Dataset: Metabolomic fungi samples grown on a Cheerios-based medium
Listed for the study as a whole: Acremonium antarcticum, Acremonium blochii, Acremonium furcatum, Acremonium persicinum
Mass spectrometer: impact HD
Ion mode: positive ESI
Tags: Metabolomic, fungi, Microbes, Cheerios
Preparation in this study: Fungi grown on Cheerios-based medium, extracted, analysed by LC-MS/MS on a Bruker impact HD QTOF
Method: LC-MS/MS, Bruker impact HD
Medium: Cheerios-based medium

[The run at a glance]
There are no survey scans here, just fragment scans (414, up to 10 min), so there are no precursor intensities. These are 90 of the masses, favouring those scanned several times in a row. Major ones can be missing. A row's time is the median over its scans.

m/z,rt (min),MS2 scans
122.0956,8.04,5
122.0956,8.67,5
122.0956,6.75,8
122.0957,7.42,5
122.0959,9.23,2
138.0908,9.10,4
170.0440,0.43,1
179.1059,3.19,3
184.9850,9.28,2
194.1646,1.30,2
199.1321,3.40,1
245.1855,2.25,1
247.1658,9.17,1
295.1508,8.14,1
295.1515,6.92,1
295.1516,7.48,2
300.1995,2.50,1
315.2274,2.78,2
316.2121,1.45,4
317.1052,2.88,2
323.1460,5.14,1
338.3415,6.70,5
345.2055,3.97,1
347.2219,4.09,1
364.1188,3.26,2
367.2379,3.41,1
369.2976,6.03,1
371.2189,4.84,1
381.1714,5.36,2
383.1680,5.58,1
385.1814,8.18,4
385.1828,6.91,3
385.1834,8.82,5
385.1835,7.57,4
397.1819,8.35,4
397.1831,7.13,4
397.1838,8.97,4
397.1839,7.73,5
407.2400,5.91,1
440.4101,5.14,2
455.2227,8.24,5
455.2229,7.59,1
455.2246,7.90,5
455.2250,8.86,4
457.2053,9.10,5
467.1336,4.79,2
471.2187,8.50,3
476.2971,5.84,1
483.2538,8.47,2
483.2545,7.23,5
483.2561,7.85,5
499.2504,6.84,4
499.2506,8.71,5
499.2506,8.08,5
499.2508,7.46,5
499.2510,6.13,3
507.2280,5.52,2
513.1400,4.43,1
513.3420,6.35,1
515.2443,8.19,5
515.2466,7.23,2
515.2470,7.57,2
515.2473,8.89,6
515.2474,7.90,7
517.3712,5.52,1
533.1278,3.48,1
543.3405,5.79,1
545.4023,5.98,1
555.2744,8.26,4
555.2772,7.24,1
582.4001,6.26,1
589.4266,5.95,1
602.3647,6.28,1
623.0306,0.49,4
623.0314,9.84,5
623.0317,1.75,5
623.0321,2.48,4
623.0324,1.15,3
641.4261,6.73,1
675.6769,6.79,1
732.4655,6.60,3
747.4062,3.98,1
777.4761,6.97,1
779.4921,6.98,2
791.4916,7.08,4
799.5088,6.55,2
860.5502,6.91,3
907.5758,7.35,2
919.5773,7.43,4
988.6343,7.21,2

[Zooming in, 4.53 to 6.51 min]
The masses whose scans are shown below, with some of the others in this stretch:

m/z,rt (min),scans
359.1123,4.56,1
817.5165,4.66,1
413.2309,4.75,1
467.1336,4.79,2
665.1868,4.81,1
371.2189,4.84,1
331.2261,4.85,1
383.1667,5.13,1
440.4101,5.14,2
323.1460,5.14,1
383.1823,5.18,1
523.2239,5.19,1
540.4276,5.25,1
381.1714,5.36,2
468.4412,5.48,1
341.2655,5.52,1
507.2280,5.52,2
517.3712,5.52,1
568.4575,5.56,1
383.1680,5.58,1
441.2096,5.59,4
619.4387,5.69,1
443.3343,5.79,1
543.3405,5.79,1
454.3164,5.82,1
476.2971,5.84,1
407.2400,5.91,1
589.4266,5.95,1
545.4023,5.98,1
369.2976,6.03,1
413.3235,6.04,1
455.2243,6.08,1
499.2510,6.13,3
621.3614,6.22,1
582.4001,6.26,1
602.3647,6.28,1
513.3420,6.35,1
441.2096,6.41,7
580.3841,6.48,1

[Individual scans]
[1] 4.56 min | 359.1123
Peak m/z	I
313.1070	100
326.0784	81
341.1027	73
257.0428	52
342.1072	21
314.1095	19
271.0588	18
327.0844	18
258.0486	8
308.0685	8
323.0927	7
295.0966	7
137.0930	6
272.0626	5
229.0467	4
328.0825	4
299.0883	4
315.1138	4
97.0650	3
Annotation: C19H19O7+; most likely C19H18O7 as [M+H]+. No structure assigned. Confidence 0.99.
Peaks: m/z 341.1027 C19H17O6+ (H2O lost); m/z 323.0927 C19H15O5+ (2 H2O lost); m/z 313.1070 C18H17O5+ (CH2O2 lost); m/z 295.0966 C18H15O4+ (CH2O2 + H2O lost); m/z 271.0588 C15H11O5+ (C4H8O2 lost); m/z 257.0428 C14H9O5+

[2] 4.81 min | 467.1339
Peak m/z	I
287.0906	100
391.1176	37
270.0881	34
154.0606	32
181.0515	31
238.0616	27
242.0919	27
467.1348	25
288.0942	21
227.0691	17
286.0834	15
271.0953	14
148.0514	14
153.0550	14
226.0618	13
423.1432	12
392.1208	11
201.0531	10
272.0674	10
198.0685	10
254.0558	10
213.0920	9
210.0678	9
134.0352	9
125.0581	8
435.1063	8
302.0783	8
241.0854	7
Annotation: C25H23O9+; most likely C25H22O9 as [M+H]+. No structure assigned. A better scan would help confirm this. Confidence 0.73.
Peaks: m/z 467.1348 C25H23O9+ (precursor); m/z 435.1063 C24H19O8+ (CH4O lost); m/z 423.1432 C24H23O7+ (CO2 lost); m/z 391.1176 C23H19O6+ (C2H4O3 lost); m/z 287.0906 C16H15O5+; m/z 271.0953 C16H15O4+; m/z 241.0854 C15H13O3+; m/z 227.0691 C14H11O3+; m/z 213.0920 C14H13O2+; m/z 201.0531 C12H9O3+; m/z 153.0550 C8H9O3+; m/z 125.0581 C7H9O2+

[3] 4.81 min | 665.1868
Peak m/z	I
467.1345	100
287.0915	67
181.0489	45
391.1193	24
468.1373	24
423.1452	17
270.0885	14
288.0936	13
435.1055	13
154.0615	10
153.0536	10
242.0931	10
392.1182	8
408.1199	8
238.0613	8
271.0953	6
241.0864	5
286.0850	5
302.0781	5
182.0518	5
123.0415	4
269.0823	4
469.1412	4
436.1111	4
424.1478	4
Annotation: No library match. Candidate ion formulas, none certain: C34H33O14+, score 0.19.

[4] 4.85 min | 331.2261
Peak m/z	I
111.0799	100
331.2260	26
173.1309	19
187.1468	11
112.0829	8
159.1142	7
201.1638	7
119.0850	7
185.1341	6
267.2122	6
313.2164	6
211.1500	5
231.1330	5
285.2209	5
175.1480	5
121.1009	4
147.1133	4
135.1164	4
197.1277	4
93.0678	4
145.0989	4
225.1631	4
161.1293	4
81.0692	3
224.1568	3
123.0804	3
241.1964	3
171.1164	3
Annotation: The ion is C21H31O3+. Confidence 0.99.
Peaks: m/z 331.2260 C21H31O3+ (precursor); m/z 313.2164 C21H29O2+ (H2O lost); m/z 285.2209 C20H29O+ (CH2O2 lost); m/z 267.2122 C20H27+ (CH2O2 + H2O lost); m/z 201.1638 C15H21+; m/z 187.1468 C14H19+; m/z 175.1480 C13H19+; m/z 173.1309 C13H17+; m/z 135.1164 C10H15+; m/z 121.1009 C9H13+; m/z 119.0850 C9H11+; m/z 111.0799 C7H11O+

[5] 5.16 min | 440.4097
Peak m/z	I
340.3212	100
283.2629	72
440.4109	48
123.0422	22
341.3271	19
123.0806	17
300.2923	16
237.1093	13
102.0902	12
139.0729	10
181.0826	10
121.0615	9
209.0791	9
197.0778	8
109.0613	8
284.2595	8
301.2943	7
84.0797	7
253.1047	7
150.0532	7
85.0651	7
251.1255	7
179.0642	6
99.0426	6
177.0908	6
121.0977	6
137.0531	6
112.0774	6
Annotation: Best ion formula, uncertain: C27H54NO3+. A better scan would help confirm this. Confidence 0.77.
Peaks: m/z 440.4109 C27H54NO3+ (precursor); m/z 340.3212 C21H42NO2+; m/z 284.2595 C17H34NO2+; m/z 283.2629 C18H35O2+; m/z 99.0426 C5H7O2+; m/z 85.0651 C5H9O+

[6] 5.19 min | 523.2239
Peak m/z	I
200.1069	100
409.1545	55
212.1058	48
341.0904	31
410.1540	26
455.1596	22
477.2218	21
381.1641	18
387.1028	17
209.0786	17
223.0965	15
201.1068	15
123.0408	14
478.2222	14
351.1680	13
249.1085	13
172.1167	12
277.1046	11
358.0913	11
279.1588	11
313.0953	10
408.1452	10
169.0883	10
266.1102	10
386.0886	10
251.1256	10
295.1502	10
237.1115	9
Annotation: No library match. No confident formula. Precursor loses C5H8 to 455.1596.

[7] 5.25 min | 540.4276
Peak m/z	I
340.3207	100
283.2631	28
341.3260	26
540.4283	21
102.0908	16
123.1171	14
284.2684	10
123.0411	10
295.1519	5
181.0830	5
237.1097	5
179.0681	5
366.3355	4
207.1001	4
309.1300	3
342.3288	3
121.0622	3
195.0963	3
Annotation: C31H58NO6+; most likely C31H57NO6 as [M+H]+. No structure assigned. Confidence 0.78. Likely class: Fatty Acyls.
Structure candidates for C31H57NO6 [M+H]+, most likely first: CCCCCCCCCCCCCCCC(=O)OCCN1C(C)(C)CC(OC(=O)CCC(=O)O)CC1(C)C (in silico): 23%; not listed: 77%
Peaks: m/z 540.4283 C31H58NO6+ (precursor); m/z 366.3355 C23H44NO2+; m/z 340.3207 C21H42NO2+; m/z 295.1519 C16H23O5+; m/z 283.2631 C18H35O2+; m/z 207.1001 C12H15O3+; m/z 123.1171 C9H15+; m/z 102.0908 C5H12NO+

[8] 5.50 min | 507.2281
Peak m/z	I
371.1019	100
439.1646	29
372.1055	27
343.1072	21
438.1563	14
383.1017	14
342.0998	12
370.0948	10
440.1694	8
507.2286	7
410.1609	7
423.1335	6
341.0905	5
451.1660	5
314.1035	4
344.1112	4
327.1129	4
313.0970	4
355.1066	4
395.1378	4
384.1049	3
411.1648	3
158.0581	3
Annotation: C32H31N2O4+; most likely C32H30N2O4 as [M+H]+. No structure assigned. Confidence 0.71.
Structure candidates for C32H30N2O4 [M+H]+, most likely first: Asterriquinone, C=CC(C)(C)n1cc(C2=C(O)C(=O)C(c3cn(C(C)(C)C=C)c4ccccc34)=C(O)C2=O)c2ccccc21: 11%; Demethylasterriquinone B1, C=CC(C)(C)c1[nH]c2ccccc2c1C1=C(O)C(=O)C(c2c[nH]c3c(CC=C(C)C)cccc23)=C(O)C1=O: 7%; C=CC(C)(C)n1cc(C2=C(O)C(=O)C(c3cc4ccccc4n3C(C)(C)C=C)=C(O)C2=O)c2ccccc21: 4%; isoARQ, C=CC(C)(C)n1cc(C2=C(O)C(=O)C(c3c(CC=C(C)C)[nH]c4ccccc34)=C(O)C2=O)c2ccccc21: 3%; not listed: 75%
Peaks: m/z 507.2286 C32H31N2O4+ (precursor); m/z 451.1660 C28H23N2O4+ (C4H8 lost); m/z 439.1646 C27H23N2O4+ (C5H8 lost); m/z 423.1335 C26H19N2O4+ (C6H12 lost); m/z 383.1017 C23H15N2O4+; m/z 371.1019 C22H15N2O4+; m/z 355.1066 C22H15N2O3+; m/z 343.1072 C21H15N2O3+; m/z 341.0905 C21H13N2O3+; m/z 327.1129 C21H15N2O2+; m/z 313.0970 C20H13N2O2+

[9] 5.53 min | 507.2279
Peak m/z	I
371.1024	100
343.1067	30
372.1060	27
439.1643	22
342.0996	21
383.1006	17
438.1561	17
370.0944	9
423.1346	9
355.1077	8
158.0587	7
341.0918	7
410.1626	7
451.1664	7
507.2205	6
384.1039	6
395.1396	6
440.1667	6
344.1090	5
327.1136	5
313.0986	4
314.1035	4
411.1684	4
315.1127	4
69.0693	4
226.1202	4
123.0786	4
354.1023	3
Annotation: C32H31N2O4+; most likely C32H30N2O4 as [M+H]+. No structure assigned. Confidence 0.70.
Structure candidates for C32H30N2O4 [M+H]+, most likely first: Asterriquinone, C=CC(C)(C)n1cc(C2=C(O)C(=O)C(c3cn(C(C)(C)C=C)c4ccccc34)=C(O)C2=O)c2ccccc21: 11%; Demethylasterriquinone B1, C=CC(C)(C)c1[nH]c2ccccc2c1C1=C(O)C(=O)C(c2c[nH]c3c(CC=C(C)C)cccc23)=C(O)C1=O: 7%; C=CC(C)(C)n1cc(C2=C(O)C(=O)C(c3cc4ccccc4n3C(C)(C)C=C)=C(O)C2=O)c2ccccc21: 4%; isoARQ, C=CC(C)(C)n1cc(C2=C(O)C(=O)C(c3c(CC=C(C)C)[nH]c4ccccc34)=C(O)C2=O)c2ccccc21: 3%; not listed: 75%
Peaks: m/z 451.1664 C28H23N2O4+ (C4H8 lost); m/z 439.1643 C27H23N2O4+ (C5H8 lost); m/z 423.1346 C26H19N2O4+ (C6H12 lost); m/z 383.1006 C23H15N2O4+; m/z 371.1024 C22H15N2O4+; m/z 355.1077 C22H15N2O3+; m/z 343.1067 C21H15N2O3+; m/z 341.0918 C21H13N2O3+; m/z 158.0587 C10H8NO+

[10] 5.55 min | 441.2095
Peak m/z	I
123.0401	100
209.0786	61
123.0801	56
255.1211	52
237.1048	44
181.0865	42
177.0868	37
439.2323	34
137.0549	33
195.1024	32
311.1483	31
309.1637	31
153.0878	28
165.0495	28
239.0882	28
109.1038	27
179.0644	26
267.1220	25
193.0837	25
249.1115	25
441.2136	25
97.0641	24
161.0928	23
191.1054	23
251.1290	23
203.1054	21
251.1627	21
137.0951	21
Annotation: C20H34NaO9+; most likely C20H34O9 as [M+Na]+. No structure assigned. A better scan would help confirm this. Confidence 0.72.
Peaks: m/z 441.2136 C20H34NaO9+ (precursor); m/z 267.1220 C14H19O5+; m/z 251.1290 C14H19O4+; m/z 239.0882 C10H16NaO5+; m/z 193.0837 C9H14NaO3+; m/z 191.1054 C12H15O2+; m/z 177.0868 C9H14NaO2+; m/z 161.0928 C9H14NaO+; m/z 153.0878 C7H14NaO2+; m/z 137.0951 C9H13O+; m/z 97.0641 C6H9O+

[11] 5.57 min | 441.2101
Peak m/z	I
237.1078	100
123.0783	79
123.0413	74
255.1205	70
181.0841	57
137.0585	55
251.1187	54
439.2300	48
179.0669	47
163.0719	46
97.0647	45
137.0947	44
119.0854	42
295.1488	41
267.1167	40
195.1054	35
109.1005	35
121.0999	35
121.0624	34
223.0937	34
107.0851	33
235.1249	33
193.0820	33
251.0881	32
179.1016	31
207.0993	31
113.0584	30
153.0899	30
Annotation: Best ion formula, uncertain: C20H34NaO9+. A better scan would help confirm this. Confidence 0.66.
Peaks: m/z 295.1488 C14H24NaO5+; m/z 251.0881 C11H16NaO5+; m/z 223.0937 C10H16NaO4+; m/z 207.0993 C10H16NaO3+; m/z 193.0820 C9H14NaO3+; m/z 179.0669 C8H12NaO3+; m/z 163.0719 C8H12NaO2+; m/z 153.0899 C9H13O2+; m/z 121.0999 C9H13+; m/z 121.0624 C6H10NaO+; m/z 119.0854 C9H11+; m/z 109.1005 C8H13+; m/z 107.0851 C8H11+; m/z 97.0647 C6H9O+

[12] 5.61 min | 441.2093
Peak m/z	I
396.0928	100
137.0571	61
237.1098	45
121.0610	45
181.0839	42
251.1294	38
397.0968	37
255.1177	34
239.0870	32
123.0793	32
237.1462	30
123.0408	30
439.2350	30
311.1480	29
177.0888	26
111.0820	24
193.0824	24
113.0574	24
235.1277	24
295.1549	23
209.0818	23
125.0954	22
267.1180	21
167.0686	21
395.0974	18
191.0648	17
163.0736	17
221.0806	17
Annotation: Best ion formula, uncertain: C20H34NaO9+. A better scan would help confirm this. Confidence 0.70.
Peaks: m/z 295.1549 C16H23O5+; m/z 267.1180 C12H20NaO5+; m/z 239.0870 C10H16NaO5+; m/z 221.0806 C12H13O4+; m/z 193.0824 C9H14NaO3+; m/z 177.0888 C9H14NaO2+; m/z 125.0954 C8H13O+; m/z 121.0610 C6H10NaO+; m/z 113.0574 C4H10NaO2+

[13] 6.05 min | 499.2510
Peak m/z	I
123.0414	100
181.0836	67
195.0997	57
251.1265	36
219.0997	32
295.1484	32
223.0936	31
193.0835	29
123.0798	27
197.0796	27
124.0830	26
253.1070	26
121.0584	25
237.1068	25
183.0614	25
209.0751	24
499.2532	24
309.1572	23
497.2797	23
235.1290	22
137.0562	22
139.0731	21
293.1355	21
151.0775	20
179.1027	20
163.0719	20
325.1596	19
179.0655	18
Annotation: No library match. No confident formula.

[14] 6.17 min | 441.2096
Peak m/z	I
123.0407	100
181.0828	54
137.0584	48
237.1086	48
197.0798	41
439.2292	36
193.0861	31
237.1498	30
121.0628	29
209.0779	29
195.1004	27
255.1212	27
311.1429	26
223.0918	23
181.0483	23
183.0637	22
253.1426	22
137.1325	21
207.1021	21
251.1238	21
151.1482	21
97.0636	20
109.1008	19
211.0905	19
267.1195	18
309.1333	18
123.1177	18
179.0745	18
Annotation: C20H34NaO9+; most likely C20H34O9 as [M+Na]+. No structure assigned. A better scan would help confirm this. Confidence 0.77.
Peaks: m/z 267.1195 C12H20NaO5+; m/z 253.1426 C14H21O4+; m/z 251.1238 C12H20NaO4+; m/z 237.1498 C14H21O3+; m/z 223.0918 C10H16NaO4+; m/z 207.1021 C12H15O3+; m/z 193.0861 C11H13O3+; m/z 181.0483 C9H9O4+; m/z 151.1482 C11H19+; m/z 137.1325 C10H17+; m/z 123.1177 C9H15+; m/z 121.0628 C6H10NaO+; m/z 109.1008 C8H13+; m/z 97.0636 C6H9O+

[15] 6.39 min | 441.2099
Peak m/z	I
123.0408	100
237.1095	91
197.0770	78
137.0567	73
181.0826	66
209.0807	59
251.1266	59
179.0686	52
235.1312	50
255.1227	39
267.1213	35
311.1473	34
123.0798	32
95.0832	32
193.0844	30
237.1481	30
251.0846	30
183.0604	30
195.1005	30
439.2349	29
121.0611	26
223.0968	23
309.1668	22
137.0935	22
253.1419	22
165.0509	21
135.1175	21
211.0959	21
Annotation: C20H34NaO9+; most likely C20H34O9 as [M+Na]+. No structure assigned. A better scan would help confirm this. Confidence 0.72.
Peaks: m/z 309.1668 C15H26NaO5+; m/z 237.1481 C14H21O3+; m/z 223.0968 C12H15O4+; m/z 211.0959 C11H15O4+; m/z 165.0509 C7H10NaO3+; m/z 137.0935 C7H14NaO+; m/z 135.1175 C10H15+; m/z 121.0611 C6H10NaO+

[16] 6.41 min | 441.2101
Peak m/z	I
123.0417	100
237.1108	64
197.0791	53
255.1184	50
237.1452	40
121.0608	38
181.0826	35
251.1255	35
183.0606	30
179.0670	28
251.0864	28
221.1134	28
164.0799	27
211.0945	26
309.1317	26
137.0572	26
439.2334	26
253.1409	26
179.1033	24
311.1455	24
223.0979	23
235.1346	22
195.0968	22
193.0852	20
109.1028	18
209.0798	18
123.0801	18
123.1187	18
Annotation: C20H34NaO9+; most likely C20H34O9 as [M+Na]+. No structure assigned. A better scan would help confirm this. Confidence 0.73.
Peaks: m/z 311.1455 C14H24NaO6+; m/z 309.1317 C14H22NaO6+; m/z 251.0864 C11H16NaO5+; m/z 237.1452 C12H22NaO3+; m/z 221.1134 C11H18NaO3+; m/z 193.0852 C11H13O3+; m/z 179.1033 C9H16NaO2+; m/z 179.0670 C8H12NaO3+; m/z 121.0608 C6H10NaO+

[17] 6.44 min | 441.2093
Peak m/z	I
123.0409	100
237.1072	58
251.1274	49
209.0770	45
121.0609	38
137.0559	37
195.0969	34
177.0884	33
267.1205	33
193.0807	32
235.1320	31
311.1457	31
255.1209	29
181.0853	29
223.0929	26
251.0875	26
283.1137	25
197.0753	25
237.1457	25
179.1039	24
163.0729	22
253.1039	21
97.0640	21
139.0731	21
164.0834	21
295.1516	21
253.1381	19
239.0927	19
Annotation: C20H34NaO9+; most likely C20H34O9 as [M+Na]+. No structure assigned. A better scan would help confirm this. Confidence 0.81.
Peaks: m/z 295.1516 C14H24NaO5+; m/z 283.1137 C12H20NaO6+; m/z 253.1039 C11H18NaO5+; m/z 251.1274 C14H19O4+; m/z 251.0875 C11H16NaO5+; m/z 239.0927 C12H15O5+; m/z 237.1457 C12H22NaO3+; m/z 235.1320 C14H19O3+; m/z 223.0929 C10H16NaO4+; m/z 179.1039 C9H16NaO2+; m/z 177.0884 C9H14NaO2+; m/z 163.0729 C8H12NaO2+; m/z 139.0731 C6H12NaO2+; m/z 121.0609 C6H10NaO+; m/z 97.0640 C6H9O+

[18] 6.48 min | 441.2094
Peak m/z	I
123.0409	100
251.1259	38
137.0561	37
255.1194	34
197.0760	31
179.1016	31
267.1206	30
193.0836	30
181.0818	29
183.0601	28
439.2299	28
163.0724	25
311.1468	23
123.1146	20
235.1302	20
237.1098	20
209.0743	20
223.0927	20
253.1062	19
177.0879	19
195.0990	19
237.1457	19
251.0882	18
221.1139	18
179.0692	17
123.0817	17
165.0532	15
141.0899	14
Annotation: C20H34NaO9+; most likely C20H34O9 as [M+Na]+. No structure assigned. A better scan would help confirm this. Confidence 0.81.
Peaks: m/z 253.1062 C13H17O5+; m/z 251.0882 C11H16NaO5+; m/z 237.1457 C12H22NaO3+; m/z 235.1302 C12H20NaO3+; m/z 223.0927 C10H16NaO4+; m/z 221.1139 C11H18NaO3+; m/z 193.0836 C9H14NaO3+; m/z 179.0692 C10H11O3+; m/z 177.0879 C9H14NaO2+; m/z 163.0724 C8H12NaO2+; m/z 141.0899 C8H13O2+

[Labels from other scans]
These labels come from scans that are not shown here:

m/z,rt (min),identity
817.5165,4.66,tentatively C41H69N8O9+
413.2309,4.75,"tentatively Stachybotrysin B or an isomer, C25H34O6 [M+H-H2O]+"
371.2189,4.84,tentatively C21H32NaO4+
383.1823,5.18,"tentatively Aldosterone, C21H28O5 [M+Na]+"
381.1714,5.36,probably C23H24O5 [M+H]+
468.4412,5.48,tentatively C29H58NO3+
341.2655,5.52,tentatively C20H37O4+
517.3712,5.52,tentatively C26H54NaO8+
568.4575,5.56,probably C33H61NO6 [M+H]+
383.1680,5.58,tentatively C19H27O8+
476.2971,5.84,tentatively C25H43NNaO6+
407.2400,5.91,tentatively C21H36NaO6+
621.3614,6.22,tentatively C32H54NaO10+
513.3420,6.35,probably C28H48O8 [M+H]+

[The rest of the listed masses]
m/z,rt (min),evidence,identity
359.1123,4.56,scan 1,probably C19H18O7 [M+H]+
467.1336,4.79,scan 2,probably C25H22O9 [M+H]+
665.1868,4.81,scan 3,unknown
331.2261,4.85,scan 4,C21H31O3+
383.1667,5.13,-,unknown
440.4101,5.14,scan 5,tentatively C27H54NO3+
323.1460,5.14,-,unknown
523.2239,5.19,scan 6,unknown
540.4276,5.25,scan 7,probably C31H57NO6 [M+H]+
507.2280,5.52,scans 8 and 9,probably C32H30N2O4 [M+H]+
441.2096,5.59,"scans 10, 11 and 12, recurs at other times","probably C20H34O9 [M+Na]+ (perhaps background, or a peak's tail)"
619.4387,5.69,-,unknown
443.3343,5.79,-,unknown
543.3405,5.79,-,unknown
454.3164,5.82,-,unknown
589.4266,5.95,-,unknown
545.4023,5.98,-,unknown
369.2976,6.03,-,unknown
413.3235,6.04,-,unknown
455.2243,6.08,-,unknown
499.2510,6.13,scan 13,unknown
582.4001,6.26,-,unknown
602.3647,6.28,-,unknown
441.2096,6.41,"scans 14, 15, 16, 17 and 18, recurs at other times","probably C20H34O9 [M+Na]+ (perhaps background, or a peak's tail)"
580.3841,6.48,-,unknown